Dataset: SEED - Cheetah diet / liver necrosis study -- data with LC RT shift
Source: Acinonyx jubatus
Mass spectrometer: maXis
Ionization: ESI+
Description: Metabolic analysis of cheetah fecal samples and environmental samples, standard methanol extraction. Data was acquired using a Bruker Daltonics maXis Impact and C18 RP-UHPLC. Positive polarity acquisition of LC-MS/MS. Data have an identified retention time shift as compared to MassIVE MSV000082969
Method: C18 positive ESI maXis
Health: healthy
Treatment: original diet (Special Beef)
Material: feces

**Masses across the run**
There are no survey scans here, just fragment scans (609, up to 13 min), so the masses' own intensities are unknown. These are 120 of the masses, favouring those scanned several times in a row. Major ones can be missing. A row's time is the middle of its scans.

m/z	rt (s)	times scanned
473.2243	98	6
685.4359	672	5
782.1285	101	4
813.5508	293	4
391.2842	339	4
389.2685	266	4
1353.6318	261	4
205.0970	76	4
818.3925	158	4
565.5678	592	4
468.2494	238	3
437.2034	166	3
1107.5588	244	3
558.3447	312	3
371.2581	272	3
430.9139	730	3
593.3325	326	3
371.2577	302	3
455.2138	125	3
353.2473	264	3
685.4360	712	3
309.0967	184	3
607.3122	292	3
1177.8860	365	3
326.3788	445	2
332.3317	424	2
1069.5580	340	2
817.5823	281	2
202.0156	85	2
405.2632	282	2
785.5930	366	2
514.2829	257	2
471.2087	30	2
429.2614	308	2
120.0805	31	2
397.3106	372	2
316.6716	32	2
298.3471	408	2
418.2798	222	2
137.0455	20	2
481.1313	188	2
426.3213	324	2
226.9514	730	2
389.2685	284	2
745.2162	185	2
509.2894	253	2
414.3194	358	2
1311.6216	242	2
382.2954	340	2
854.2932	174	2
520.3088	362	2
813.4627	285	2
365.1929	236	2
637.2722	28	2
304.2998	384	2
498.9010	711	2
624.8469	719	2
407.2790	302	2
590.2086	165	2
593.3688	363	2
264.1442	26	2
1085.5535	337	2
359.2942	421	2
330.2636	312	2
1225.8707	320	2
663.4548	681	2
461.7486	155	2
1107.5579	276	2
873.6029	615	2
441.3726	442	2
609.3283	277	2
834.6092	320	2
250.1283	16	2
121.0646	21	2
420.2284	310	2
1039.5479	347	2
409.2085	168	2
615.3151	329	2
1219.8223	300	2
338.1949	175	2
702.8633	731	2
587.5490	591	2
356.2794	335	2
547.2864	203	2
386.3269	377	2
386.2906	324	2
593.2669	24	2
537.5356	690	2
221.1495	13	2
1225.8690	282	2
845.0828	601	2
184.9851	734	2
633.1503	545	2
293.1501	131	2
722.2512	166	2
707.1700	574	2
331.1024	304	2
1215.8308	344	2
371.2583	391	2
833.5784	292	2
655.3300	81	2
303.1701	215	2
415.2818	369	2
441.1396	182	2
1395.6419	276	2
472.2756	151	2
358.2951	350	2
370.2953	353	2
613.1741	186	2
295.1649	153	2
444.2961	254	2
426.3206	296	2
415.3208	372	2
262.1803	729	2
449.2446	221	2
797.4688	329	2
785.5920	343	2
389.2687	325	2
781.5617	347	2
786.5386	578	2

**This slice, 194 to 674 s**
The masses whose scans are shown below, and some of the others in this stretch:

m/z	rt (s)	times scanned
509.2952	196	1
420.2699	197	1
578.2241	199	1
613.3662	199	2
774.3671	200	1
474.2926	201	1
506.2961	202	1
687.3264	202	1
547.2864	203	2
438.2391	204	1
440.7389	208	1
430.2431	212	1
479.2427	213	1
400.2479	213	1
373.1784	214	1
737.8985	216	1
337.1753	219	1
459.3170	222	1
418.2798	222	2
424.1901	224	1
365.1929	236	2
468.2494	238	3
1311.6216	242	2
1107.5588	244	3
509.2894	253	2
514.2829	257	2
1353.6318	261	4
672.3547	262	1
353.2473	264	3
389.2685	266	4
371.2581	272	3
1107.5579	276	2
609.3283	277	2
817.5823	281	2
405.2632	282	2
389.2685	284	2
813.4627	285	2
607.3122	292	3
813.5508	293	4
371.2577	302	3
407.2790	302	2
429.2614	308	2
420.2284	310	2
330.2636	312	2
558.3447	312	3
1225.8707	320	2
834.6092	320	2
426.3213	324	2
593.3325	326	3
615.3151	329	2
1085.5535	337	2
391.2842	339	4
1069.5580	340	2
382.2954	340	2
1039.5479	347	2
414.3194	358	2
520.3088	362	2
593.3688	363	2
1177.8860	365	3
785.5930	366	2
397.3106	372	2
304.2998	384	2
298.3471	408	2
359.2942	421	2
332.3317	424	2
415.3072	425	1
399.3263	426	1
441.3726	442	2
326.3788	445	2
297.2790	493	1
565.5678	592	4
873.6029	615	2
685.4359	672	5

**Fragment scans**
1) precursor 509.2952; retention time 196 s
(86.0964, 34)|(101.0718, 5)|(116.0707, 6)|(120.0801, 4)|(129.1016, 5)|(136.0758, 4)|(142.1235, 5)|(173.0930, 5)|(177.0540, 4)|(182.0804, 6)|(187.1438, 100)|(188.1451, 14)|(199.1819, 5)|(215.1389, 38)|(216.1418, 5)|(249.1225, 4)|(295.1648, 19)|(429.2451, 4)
Ion C25H41N4O7+, likely [M+H]+ of C25H40N4O7; structure open. Likely class: Polypeptides.
Assigned peaks:
- 295.1648 C15H23N2O4+
- 249.1225 C13H17N2O3+
- 215.1389 C10H19N2O3+
- 187.1438 C9H19N2O2+
- 182.0804 C9H12NO3+
- 129.1016 C6H13N2O+
- 120.0801 C8H10N+
- 116.0707 C5H10NO2+
- 101.0718 C4H9N2O+
- 86.0964 C5H12N+
Chance of each structure for C25H40N4O7 [M+H]+:
- 7% CCC(C)C(NC(=O)C(N)C(C)O)C(=O)NC(CC(C)C)C(=O)NC(Cc1ccc(O)cc1)C(=O)O (in silico)
- 4% CC(C)CC(NC(=O)C(CC(C)C)NC(=O)C(N)C(C)O)C(=O)NC(Cc1ccc(O)cc1)C(=O)O (in silico)
- 89% something else

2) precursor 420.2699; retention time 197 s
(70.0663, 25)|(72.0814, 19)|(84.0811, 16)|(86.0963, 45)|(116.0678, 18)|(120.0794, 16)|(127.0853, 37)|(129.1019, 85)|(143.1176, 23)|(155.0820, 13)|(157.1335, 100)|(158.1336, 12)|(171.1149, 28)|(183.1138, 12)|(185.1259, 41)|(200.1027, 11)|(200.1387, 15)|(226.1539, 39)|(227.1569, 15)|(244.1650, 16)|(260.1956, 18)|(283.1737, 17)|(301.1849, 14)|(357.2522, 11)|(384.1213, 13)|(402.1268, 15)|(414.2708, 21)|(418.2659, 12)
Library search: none. No confident formula. By mass alone: 157.1335 C8H17N2O+, 143.1176 C7H15N2O+, 129.1019 C6H13N2O+, 86.0963 C5H12N+, 84.0811 C5H10N+. Possible markers: 86.0963 (leucine or isoleucine immonium), 84.0811 (lysine or pipecolate immonium).

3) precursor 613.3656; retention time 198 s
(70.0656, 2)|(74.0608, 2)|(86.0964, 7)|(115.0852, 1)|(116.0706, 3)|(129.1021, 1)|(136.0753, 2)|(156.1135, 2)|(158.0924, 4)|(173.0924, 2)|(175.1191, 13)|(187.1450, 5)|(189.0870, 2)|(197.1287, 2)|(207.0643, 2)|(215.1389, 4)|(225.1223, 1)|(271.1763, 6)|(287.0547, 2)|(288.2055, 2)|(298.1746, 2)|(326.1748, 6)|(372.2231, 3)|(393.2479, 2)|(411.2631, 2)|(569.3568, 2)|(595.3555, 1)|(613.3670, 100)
Ion C27H49N8O8+, likely [M+H]+ of C27H48N8O8; structure open. Likely class: Polypeptides.
Assigned peaks:
- 613.3670 precursor
- 595.3555 C27H47N8O7+ (loss of H2O)
- 372.2231 C16H30N5O5+
- 326.1748 C20H24NO3+
- 298.1746 C12H22N6O3+•
- 288.2055 C15H24N6+•
- 287.0547 C15H11O6+
- 271.1763 C12H23N4O3+
- 225.1223 C11H17N2O3+
- 215.1389 C10H19N2O3+
- 207.0643 C11H11O4+
- 197.1287 C10H17N2O2+
- 189.0870 C7H13N2O4+
- 175.1191 C6H15N4O2+
- 173.0924 C7H13N2O3+
- 158.0924 C6H12N3O2+
- 156.1135 C7H14N3O+
- 136.0753 C8H10NO+
- 129.1021 C6H13N2O+
- 116.0706 C5H10NO2+
- 86.0964 C5H12N+
- 74.0608 C3H8NO+
- 70.0656 C4H8N+

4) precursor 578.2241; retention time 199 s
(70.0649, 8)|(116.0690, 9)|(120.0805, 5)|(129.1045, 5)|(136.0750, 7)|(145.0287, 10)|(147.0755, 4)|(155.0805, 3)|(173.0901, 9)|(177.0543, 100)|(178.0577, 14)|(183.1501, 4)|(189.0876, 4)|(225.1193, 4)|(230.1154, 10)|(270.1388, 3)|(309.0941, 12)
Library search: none. No confident formula. By mass alone: 120.0805 C8H10N+, 70.0649 C4H8N+.

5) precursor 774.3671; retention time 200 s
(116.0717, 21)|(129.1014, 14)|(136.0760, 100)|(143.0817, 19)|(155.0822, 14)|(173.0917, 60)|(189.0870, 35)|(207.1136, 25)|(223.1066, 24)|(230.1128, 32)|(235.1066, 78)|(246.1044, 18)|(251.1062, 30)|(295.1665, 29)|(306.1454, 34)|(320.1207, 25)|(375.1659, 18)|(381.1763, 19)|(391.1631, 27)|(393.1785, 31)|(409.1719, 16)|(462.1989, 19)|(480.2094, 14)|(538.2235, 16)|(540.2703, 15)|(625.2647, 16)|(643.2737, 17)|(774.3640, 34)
Ion C36H52N7O12+, likely [M+H]+ of C36H51N7O12; structure open. Likely class: Polypeptides.
Assigned peaks:
- 774.3640 precursor
- 540.2703 C29H38N3O7+
- 462.1989 C21H28N5O7+
- 409.1719 C18H25N4O7+
- 295.1665 C16H19N6+
- 251.1062 C17H15O2+
- 235.1066 C12H15N2O3+
- 230.1128 C9H16N3O4+
- 223.1066 C11H15N2O3+
- 189.0870 C7H13N2O4+
- 173.0917 C7H13N2O3+
- 155.0822 C7H11N2O2+
- 143.0817 C6H11N2O2+
- 136.0760 C8H10NO+
- 129.1014 C6H13N2O+

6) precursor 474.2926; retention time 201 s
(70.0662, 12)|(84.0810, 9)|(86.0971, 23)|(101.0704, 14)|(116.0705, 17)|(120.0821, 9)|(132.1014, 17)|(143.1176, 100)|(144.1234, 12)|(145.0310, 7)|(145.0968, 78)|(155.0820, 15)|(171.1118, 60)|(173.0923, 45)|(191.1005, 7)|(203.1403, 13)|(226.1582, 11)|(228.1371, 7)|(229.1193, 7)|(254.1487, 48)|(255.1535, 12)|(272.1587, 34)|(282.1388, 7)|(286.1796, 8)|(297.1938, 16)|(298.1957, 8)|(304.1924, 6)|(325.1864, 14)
Ion C21H40N5O7+, likely [M+H]+ of C21H39N5O7; structure open. Likely class: Carboxylic acids and derivatives.
Assigned peaks:
- 325.1864 C15H25N4O4+
- 297.1938 C16H27NO4+•
- 286.1796 C18H24NO2+
- 254.1487 C12H20N3O3+
- 228.1371 C15H18NO+
- 226.1582 C16H20N+
- 173.0923 C7H13N2O3+
- 171.1118 C8H15N2O2+
- 155.0820 C7H11N2O2+
- 145.0968 C6H13N2O2+
- 143.1176 C7H15N2O+
- 132.1014 C6H14NO2+
- 116.0705 C5H10NO2+
- 101.0704 C4H9N2O+
- 86.0971 C5H12N+
- 84.0810 C5H10N+

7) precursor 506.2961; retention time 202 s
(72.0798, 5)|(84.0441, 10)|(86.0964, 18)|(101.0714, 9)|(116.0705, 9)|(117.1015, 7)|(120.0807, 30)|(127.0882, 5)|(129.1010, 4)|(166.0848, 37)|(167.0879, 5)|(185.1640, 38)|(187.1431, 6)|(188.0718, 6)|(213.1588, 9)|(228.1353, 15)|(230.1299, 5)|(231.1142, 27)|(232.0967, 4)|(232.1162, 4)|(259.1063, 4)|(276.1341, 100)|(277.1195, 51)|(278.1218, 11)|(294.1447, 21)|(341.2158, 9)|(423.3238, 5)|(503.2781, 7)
Ion C25H40N5O6+, likely [M+H]+ of C25H39N5O6; structure open. Likely class: Polypeptides.
Assigned peaks:
- 294.1447 C14H20N3O4+
- 276.1341 C14H18N3O3+
- 232.0967 C13H14NO3+
- 213.1588 C11H21N2O2+
- 187.1431 C9H19N2O2+
- 185.1640 C10H21N2O+
- 166.0848 C7H10N4O+•
- 120.0807 C8H10N+
- 117.1015 C5H13N2O+
- 116.0705 C5H10NO2+
- 101.0714 C4H9N2O+
- 86.0964 C5H12N+
- 84.0441 C4H6NO+
- 72.0798 C4H10N+
Chance of each structure for C25H39N5O6 [M+H]+:
- 20% CCC(C)C(N)C(=O)NC(C(=O)NC(CCC(N)=O)C(=O)NC(Cc1ccccc1)C(=O)O)C(C)C (in silico)
- 80% something else

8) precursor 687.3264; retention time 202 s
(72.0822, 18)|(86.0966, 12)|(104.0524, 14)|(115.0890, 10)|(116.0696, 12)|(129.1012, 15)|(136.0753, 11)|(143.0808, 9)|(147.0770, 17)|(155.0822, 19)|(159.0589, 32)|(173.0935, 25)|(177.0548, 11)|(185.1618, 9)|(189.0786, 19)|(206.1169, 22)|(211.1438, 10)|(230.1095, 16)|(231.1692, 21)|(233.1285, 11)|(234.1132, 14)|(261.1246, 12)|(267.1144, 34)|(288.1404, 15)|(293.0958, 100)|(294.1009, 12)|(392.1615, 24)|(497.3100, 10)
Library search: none. No confident formula. By mass alone: 143.0808 C6H11N2O2+, 136.0753 C8H10NO+, 86.0966 C5H12N+.

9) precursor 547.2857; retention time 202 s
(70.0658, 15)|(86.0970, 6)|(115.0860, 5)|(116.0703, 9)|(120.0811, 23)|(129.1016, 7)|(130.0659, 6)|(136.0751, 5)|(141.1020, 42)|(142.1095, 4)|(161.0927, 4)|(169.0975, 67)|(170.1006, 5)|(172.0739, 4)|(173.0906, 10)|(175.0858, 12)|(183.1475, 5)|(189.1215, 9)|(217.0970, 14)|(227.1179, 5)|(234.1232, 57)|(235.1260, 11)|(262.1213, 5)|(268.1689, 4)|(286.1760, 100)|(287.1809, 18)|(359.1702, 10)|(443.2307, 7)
Ion C26H39N6O7+, likely [M+H]+ of C26H38N6O7; structure open. Likely class: Polypeptides.
Assigned peaks:
- 359.1702 C18H23N4O4+
- 286.1760 C13H24N3O4+
- 268.1689 C18H22NO+
- 234.1232 C12H16N3O2+
- 227.1179 C14H15N2O+
- 217.0970 C12H13N2O2+
- 175.0858 C10H11N2O+
- 169.0975 C8H13N2O2+
- 161.0927 C6H13N2O3+
- 141.1020 C7H13N2O+
- 136.0751 C8H10NO+
- 130.0659 C9H8N+
- 129.1016 C6H13N2O+
- 120.0811 C8H10N+
- 116.0703 C5H10NO2+
- 115.0860 C5H11N2O+
- 86.0970 C5H12N+
- 70.0658 C4H8N+
Chance of each structure for C26H38N6O7 [M+H]+:
- 23% CC(NC(=O)C1CCCN1C(=O)C(Cc1ccccc1)NC(=O)C(N)CC(N)=O)C(=O)NC(C(=O)O)C(C)C (in silico)
- 77% something else

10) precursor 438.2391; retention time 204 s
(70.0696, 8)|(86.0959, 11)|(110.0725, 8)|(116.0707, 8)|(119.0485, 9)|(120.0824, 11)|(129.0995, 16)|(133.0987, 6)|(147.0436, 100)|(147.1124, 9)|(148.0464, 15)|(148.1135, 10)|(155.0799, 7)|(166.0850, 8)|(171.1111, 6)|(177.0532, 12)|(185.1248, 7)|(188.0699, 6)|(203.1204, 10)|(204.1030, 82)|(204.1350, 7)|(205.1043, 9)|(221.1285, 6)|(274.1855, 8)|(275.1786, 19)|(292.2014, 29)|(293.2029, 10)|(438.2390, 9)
[M+H]+ of C25H31N3O4; a weak lead is Dicoumaroyl Spermidine, O=C(C=Cc1ccc(O)cc1)NCCCCNCCCNC(=O)C=Cc1ccc(O)cc1 or something close to it. This scan alone may not settle the call.
Assigned peaks:
- 438.2390 precursor
- 292.2014 C16H26N3O2+
- 275.1786 C21H23+
- 221.1285 C12H17N2O2+
- 188.0699 C11H10NO2+
- 177.0532 C8H7N3O2+•
- 147.1124 C6H15N2O2+
- 147.0436 C9H7O2+
- 119.0485 C8H7O+
- 116.0707 C5H10NO2+
- 86.0959 C5H12N+
Chance of each structure for C25H31N3O4 [M+H]+:
- 43% Dicoumaroyl Spermidine, O=C(C=Cc1ccc(O)cc1)NCCCCNCCCNC(=O)C=Cc1ccc(O)cc1
- 7% O=C1CC(c2ccc(O)cc2)NCCCN(C(=O)C=Cc2ccc(O)cc2)CCCCN1
- 3% O=C1CC(c2ccc(O)cc2)NCCCCN(C(=O)C=Cc2ccc(O)cc2)CCCN1 (in silico)
- 47% something else

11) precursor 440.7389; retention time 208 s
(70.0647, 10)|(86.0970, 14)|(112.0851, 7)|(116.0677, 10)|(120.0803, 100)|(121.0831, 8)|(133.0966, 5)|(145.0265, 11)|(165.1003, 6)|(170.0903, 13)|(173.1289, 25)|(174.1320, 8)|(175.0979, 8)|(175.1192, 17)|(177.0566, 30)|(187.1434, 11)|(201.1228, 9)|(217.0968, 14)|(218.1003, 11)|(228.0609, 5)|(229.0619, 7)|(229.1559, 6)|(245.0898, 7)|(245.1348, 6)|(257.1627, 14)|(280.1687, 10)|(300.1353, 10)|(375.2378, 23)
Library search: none. No confident formula. By mass alone: 133.0966 C5H13N2O2+, 120.0803 C8H10N+, 70.0647 C4H8N+. Possible markers: 120.0803 (phenylalanine immonium).

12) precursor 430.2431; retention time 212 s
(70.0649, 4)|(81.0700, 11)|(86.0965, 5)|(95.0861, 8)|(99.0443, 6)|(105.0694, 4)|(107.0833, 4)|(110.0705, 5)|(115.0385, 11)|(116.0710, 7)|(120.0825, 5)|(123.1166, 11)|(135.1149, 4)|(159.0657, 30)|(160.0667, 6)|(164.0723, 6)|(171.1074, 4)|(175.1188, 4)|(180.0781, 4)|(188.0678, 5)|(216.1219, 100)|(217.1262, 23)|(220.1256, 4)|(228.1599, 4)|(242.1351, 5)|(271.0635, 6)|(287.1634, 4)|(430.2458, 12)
[M+H]+ of C21H35NO8, probably COC(=O)CCC(=O)OCCN1C(C)(C)CC(OC(=O)CCC(=O)OC)CC1(C)C.
Assigned peaks:
- 430.2458 precursor
- 287.1634 C18H23O3+
- 228.1599 C12H22NO3+
- 216.1219 C10H18NO4+
- 159.0657 C7H11O4+ (piece *CCOC(=O)CCC(=O)OC)
- 123.1166 C9H15+
- 116.0710 C5H10NO2+
- 115.0385 C5H7O3+ (piece *C(=O)CCC(=O)OC)
- 105.0694 C8H9+
- 99.0443 C5H7O2+
- 95.0861 C7H11+
- 86.0965 C5H12N+
- 81.0700 C6H9+
- 70.0649 C4H8N+
Chance of each structure for C21H35NO8 [M+H]+:
- 75% COC(=O)CCC(=O)OCCN1C(C)(C)CC(OC(=O)CCC(=O)OC)CC1(C)C
- 25% something else

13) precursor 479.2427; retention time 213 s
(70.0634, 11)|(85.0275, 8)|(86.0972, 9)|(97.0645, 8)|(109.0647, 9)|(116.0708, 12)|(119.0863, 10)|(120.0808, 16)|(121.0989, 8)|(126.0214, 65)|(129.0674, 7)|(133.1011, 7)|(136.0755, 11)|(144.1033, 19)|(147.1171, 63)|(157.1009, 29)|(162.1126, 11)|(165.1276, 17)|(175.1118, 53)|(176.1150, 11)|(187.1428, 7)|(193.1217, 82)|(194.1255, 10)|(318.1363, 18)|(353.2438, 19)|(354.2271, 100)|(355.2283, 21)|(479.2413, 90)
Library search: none. No confident formula. By mass alone: 165.1276 C11H17O+, 162.1126 C7H16NO3+, 157.1009 C12H13+, 147.1171 C11H15+, 136.0755 C8H10NO+, 133.1011 C10H13+, 120.0808 C8H10N+, 116.0708 C5H10NO2+, 109.0647 C7H9O+, 97.0645 C6H9O+. Possible markers: 120.0808 (phenylalanine immonium).

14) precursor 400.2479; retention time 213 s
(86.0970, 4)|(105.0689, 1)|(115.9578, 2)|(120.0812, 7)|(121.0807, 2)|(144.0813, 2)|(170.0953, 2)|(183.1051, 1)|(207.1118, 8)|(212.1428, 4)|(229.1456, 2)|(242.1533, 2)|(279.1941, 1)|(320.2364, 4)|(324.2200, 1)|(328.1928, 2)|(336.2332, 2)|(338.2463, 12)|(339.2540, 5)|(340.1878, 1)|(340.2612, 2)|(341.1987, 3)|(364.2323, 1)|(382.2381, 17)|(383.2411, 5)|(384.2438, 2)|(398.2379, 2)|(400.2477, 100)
Composition C24H34NO4+; not identified further.
Assigned peaks:
- 400.2477 precursor
- 382.2381 C24H32NO3+ (loss of H2O)
- 341.1987 C21H27NO3+•
- 339.2540 C23H33NO+•
- 338.2463 C23H32NO+ (loss of CH2O3)
- 320.2364 C23H30N+ (loss of CH4O4)
- 279.1941 C17H27O3+
- 242.1533 C16H20NO+
- 229.1456 C15H19NO+•
- 212.1428 C15H18N+
- 170.0953 C12H12N+
- 144.0813 C10H10N+
- 120.0812 C8H10N+
- 105.0689 C8H9+
- 86.0970 C5H12N+

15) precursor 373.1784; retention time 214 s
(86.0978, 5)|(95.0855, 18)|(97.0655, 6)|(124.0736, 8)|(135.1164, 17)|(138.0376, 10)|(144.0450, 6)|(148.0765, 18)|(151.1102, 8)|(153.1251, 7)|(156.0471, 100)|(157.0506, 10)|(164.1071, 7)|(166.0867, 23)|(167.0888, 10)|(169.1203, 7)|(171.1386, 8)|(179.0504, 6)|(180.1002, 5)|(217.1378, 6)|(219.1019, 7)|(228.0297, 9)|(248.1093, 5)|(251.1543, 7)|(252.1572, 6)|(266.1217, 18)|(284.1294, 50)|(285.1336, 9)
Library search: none. No confident formula. By mass alone: 164.1071 C10H14NO+, 135.1164 C10H15+, 95.0855 C7H11+.

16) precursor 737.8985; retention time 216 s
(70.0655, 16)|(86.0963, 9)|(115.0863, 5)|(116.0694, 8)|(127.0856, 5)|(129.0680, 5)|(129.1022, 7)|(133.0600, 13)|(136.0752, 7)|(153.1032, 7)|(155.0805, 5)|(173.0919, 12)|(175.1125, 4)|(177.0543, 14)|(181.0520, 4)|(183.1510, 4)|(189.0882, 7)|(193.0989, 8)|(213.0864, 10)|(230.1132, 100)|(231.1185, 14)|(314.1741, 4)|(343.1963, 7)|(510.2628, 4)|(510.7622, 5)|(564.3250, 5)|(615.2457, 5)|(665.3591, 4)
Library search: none. No confident formula. By mass alone: 173.0919 C7H13N2O3+, 136.0752 C8H10NO+, 129.1022 C6H13N2O+, 86.0963 C5H12N+, 70.0655 C4H8N+. Possible markers: 70.0655 (proline immonium).

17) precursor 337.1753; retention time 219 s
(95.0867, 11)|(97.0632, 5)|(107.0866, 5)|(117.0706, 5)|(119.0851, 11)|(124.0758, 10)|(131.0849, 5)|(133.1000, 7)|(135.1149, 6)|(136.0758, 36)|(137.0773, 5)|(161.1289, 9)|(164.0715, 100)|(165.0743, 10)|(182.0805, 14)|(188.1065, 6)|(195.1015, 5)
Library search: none. No confident formula. By mass alone: 161.1289 C7H17N2O2+, 136.0758 C8H10NO+, 131.0849 C10H11+, 124.0758 C7H10NO+, 119.0851 C9H11+. Possible markers: 136.0758 (tyrosine immonium).

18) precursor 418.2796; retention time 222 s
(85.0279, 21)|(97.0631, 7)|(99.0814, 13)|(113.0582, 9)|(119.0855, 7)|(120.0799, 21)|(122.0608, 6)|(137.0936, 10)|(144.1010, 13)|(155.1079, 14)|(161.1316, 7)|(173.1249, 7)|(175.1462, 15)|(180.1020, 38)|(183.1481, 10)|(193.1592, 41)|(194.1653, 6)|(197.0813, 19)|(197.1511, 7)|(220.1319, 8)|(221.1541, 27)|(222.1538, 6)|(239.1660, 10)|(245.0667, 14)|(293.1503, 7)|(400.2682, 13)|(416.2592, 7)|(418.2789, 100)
Best ion formula, uncertain: C21H40NO7+.
Assigned peaks:
- 418.2789 precursor
- 400.2682 C21H38NO6+ (loss of H2O)
- 221.1541 C14H21O2+
- 220.1319 C13H18NO2+
- 197.0813 C10H13O4+
- 193.1592 C13H21O+
- 180.1020 C10H14NO2+
- 161.1316 C12H17+
- 144.1010 C7H14NO2+
- 122.0608 C7H8NO+
- 120.0799 C8H10N+
- 119.0855 C9H11+
- 85.0279 C4H5O2+

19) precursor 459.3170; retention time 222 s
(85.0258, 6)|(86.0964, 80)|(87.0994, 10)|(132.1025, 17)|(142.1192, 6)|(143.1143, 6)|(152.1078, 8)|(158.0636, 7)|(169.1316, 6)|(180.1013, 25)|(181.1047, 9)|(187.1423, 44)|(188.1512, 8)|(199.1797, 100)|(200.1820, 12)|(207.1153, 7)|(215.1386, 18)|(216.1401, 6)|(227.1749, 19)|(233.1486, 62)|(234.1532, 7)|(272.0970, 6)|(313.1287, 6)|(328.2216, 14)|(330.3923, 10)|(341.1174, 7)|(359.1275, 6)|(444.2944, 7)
Ion C22H43N4O6+, likely [M+H]+ of C22H42N4O6; structure open. Likely class: Polypeptides.
Assigned peaks:
- 328.2216 C16H30N3O4+
- 233.1486 C10H21N2O4+
- 227.1749 C12H23N2O2+
- 215.1386 C10H19N2O3+
- 199.1797 C11H23N2O+
- 180.1013 C10H14NO2+
- 132.1025 C6H14NO2+
- 86.0964 C5H12N+

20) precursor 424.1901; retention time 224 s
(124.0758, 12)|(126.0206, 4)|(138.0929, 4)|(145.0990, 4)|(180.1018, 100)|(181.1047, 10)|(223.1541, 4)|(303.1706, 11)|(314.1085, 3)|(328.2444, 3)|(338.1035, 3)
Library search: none. Formula candidates: C20H30N3O5S+, score 0.34. By mass alone: 124.0758 C7H10NO+.

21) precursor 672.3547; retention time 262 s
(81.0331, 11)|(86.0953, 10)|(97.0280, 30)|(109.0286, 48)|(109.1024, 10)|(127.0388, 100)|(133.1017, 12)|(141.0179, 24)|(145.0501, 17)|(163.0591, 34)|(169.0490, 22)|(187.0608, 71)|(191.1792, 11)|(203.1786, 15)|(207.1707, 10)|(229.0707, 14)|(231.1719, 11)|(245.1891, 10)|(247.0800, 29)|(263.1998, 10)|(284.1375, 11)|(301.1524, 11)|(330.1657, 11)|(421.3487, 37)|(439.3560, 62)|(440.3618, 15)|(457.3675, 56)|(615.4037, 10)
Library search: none. No confident formula. By mass alone: 127.0388 C6H7O3+, 109.0286 C6H5O2+, 97.0280 C5H5O2+, 81.0331 C5H5O+.

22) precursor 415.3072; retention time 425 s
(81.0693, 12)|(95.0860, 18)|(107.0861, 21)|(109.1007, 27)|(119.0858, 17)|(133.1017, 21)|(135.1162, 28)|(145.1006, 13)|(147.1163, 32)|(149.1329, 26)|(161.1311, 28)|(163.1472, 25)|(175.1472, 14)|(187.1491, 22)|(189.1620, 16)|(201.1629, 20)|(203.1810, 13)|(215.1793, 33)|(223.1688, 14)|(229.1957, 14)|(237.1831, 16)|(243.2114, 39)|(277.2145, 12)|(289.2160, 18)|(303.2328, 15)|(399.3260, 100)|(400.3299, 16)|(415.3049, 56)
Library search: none. No confident formula. By mass alone: 147.1163 C11H15+, 145.1006 C11H13+, 135.1162 C10H15+, 119.0858 C9H11+, 109.1007 C8H13+, 95.0860 C7H11+, 81.0693 C6H9+.

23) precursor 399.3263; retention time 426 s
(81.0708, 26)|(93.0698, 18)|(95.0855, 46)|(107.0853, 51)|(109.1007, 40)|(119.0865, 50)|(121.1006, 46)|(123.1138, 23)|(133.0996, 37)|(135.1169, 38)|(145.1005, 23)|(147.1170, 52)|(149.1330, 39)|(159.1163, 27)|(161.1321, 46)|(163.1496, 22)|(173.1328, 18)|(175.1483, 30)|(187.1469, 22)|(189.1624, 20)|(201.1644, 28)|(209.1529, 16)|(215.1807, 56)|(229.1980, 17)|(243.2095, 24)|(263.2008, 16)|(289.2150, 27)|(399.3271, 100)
Composition C27H43O2+; not identified further. Likely class: Steroids and steroid derivatives.
Assigned peaks:
- 399.3271 precursor
- 289.2150 C19H29O2+
- 263.2008 C17H27O2+
- 243.2095 C18H27+
- 209.1529 C13H21O2+
- 201.1644 C15H21+
- 175.1483 C13H19+
- 173.1328 C13H17+
- 161.1321 C12H17+
- 159.1163 C12H15+
- 149.1330 C11H17+
- 147.1170 C11H15+
- 145.1005 C11H13+
- 135.1169 C10H15+
- 121.1006 C9H13+
- 109.1007 C8H13+
- 107.0853 C8H11+
- 95.0855 C7H11+
- 93.0698 C7H9+
- 81.0708 C6H9+

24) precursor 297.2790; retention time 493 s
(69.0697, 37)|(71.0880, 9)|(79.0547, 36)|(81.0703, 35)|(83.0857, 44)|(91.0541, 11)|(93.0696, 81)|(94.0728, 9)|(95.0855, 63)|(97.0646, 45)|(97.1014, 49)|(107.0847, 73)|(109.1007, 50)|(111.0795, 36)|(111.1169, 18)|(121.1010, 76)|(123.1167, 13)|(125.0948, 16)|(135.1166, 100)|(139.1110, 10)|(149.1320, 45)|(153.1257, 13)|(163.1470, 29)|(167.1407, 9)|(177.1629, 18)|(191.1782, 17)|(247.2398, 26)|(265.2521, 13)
Ion C19H37O2+, likely [M+H]+ of C19H36O2; structure open. Likely class: Fatty Acyls.
Assigned peaks:
- 265.2521 C18H33O+ (loss of CH4O)
- 163.1470 C12H19+
- 149.1320 C11H17+
- 139.1110 C9H15O+
- 135.1166 C10H15+
- 123.1167 C9H15+
- 121.1010 C9H13+
- 111.1169 C8H15+
- 111.0795 C7H11O+
- 109.1007 C8H13+
- 107.0847 C8H11+
- 97.1014 C7H13+
- 97.0646 C6H9O+
- 95.0855 C7H11+
- 93.0696 C7H9+
- 91.0541 C7H7+
- 83.0857 C6H11+
- 81.0703 C6H9+
- 79.0547 C6H7+
- 69.0697 C5H9+

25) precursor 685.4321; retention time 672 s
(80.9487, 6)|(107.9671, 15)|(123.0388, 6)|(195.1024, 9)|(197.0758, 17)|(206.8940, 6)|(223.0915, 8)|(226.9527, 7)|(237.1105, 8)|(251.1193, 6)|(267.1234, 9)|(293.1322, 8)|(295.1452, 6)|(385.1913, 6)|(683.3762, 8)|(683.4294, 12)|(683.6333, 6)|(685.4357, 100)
Best ion formula, uncertain: C42H63NaO4P+. Another ion of the same compound would help confirm this.

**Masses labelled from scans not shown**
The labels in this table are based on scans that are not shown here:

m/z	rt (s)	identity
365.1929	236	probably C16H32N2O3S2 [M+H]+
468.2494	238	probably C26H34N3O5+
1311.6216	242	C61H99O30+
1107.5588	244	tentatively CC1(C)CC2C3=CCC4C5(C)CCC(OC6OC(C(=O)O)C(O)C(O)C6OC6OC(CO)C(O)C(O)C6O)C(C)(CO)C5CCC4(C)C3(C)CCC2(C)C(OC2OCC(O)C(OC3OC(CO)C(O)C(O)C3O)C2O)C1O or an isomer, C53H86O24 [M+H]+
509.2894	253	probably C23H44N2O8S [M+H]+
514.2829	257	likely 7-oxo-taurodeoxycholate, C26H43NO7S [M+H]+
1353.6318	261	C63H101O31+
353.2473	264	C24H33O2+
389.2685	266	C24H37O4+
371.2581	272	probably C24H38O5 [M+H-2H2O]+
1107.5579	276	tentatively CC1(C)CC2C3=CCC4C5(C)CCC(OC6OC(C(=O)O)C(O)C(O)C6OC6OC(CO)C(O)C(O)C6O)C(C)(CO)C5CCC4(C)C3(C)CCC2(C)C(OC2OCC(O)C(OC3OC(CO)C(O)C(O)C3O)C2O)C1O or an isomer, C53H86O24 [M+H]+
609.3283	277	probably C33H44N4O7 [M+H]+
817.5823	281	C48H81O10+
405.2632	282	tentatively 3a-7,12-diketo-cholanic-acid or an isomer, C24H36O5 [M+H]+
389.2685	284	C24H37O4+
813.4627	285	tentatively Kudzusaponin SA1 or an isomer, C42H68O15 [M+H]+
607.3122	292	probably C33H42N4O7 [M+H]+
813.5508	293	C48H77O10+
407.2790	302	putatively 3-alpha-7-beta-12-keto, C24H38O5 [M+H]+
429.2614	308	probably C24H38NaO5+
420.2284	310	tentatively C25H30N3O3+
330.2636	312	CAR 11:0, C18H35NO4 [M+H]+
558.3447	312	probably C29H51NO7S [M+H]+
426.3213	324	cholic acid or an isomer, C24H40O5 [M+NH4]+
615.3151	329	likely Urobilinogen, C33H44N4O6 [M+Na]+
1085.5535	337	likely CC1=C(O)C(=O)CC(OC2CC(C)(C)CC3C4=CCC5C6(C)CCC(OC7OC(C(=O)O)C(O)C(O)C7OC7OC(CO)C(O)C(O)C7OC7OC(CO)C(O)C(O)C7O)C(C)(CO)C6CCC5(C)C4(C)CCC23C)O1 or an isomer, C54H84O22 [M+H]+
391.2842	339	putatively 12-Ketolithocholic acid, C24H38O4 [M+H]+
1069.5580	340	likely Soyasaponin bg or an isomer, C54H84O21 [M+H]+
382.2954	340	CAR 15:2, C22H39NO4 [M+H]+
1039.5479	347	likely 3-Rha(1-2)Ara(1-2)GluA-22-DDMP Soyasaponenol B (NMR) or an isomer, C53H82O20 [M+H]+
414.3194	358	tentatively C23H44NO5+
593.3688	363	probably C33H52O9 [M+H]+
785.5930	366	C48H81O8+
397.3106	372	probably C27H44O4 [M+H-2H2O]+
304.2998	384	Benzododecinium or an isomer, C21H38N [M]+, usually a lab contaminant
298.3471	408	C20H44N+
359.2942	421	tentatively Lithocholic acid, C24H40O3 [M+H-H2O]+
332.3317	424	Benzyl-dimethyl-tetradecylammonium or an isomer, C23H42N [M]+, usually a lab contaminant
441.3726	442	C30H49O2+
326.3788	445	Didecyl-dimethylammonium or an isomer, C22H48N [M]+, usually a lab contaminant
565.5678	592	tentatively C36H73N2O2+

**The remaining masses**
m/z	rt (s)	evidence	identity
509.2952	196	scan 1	probably C25H40N4O7 [M+H]+
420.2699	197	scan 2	unassigned
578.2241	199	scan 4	unassigned
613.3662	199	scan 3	probably C27H48N8O8 [M+H]+
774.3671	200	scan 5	probably C36H51N7O12 [M+H]+
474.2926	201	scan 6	probably C21H39N5O7 [M+H]+
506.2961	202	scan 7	probably C25H39N5O6 [M+H]+
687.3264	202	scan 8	unassigned
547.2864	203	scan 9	probably C26H38N6O7 [M+H]+
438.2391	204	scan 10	tentatively Dicoumaroyl Spermidine or an isomer, C25H31N3O4 [M+H]+
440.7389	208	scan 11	unassigned
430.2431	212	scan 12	likely COC(=O)CCC(=O)OCCN1C(C)(C)CC(OC(=O)CCC(=O)OC)CC1(C)C, C21H35NO8 [M+H]+, usually a lab contaminant
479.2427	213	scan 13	unassigned
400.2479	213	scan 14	C24H34NO4+
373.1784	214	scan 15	unassigned
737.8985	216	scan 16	unassigned
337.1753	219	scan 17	unassigned
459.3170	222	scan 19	probably C22H42N4O6 [M+H]+
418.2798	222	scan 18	tentatively C21H40NO7+
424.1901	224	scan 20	unassigned
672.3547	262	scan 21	unassigned
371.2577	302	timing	probably [M+H-2H2O]+ of the molecule that gives 407.2790 (putatively 3-alpha-7-beta-12-keto)
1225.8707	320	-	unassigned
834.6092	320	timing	probably [2M+NH4]+ of the molecule that gives 426.3213 (cholic acid or an isomer)
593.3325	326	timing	probably [M+H]+ of the molecule that gives 615.3151 (likely Urobilinogen)
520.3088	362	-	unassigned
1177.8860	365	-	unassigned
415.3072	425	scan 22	unassigned
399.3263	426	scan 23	C27H43O2+
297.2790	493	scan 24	probably C19H36O2 [M+H]+
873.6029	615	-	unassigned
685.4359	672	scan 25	tentatively C42H63NaO4P+

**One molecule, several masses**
- At 302 s, 2 masses probably come from one molecule, putatively 3-alpha-7-beta-12-keto (C24H38O5): 407.2790 [M+H]+ and 371.2577 [M+H-2H2O]+.
- At 324 s, 2 masses probably come from one molecule, cholic acid or an isomer (C24H40O5): 426.3213 [M+NH4]+ and 834.6092 [2M+NH4]+.
- At 329 s, 2 masses probably come from one molecule, likely Urobilinogen (C33H44N4O6): 615.3151 [M+Na]+ and 593.3325 [M+H]+.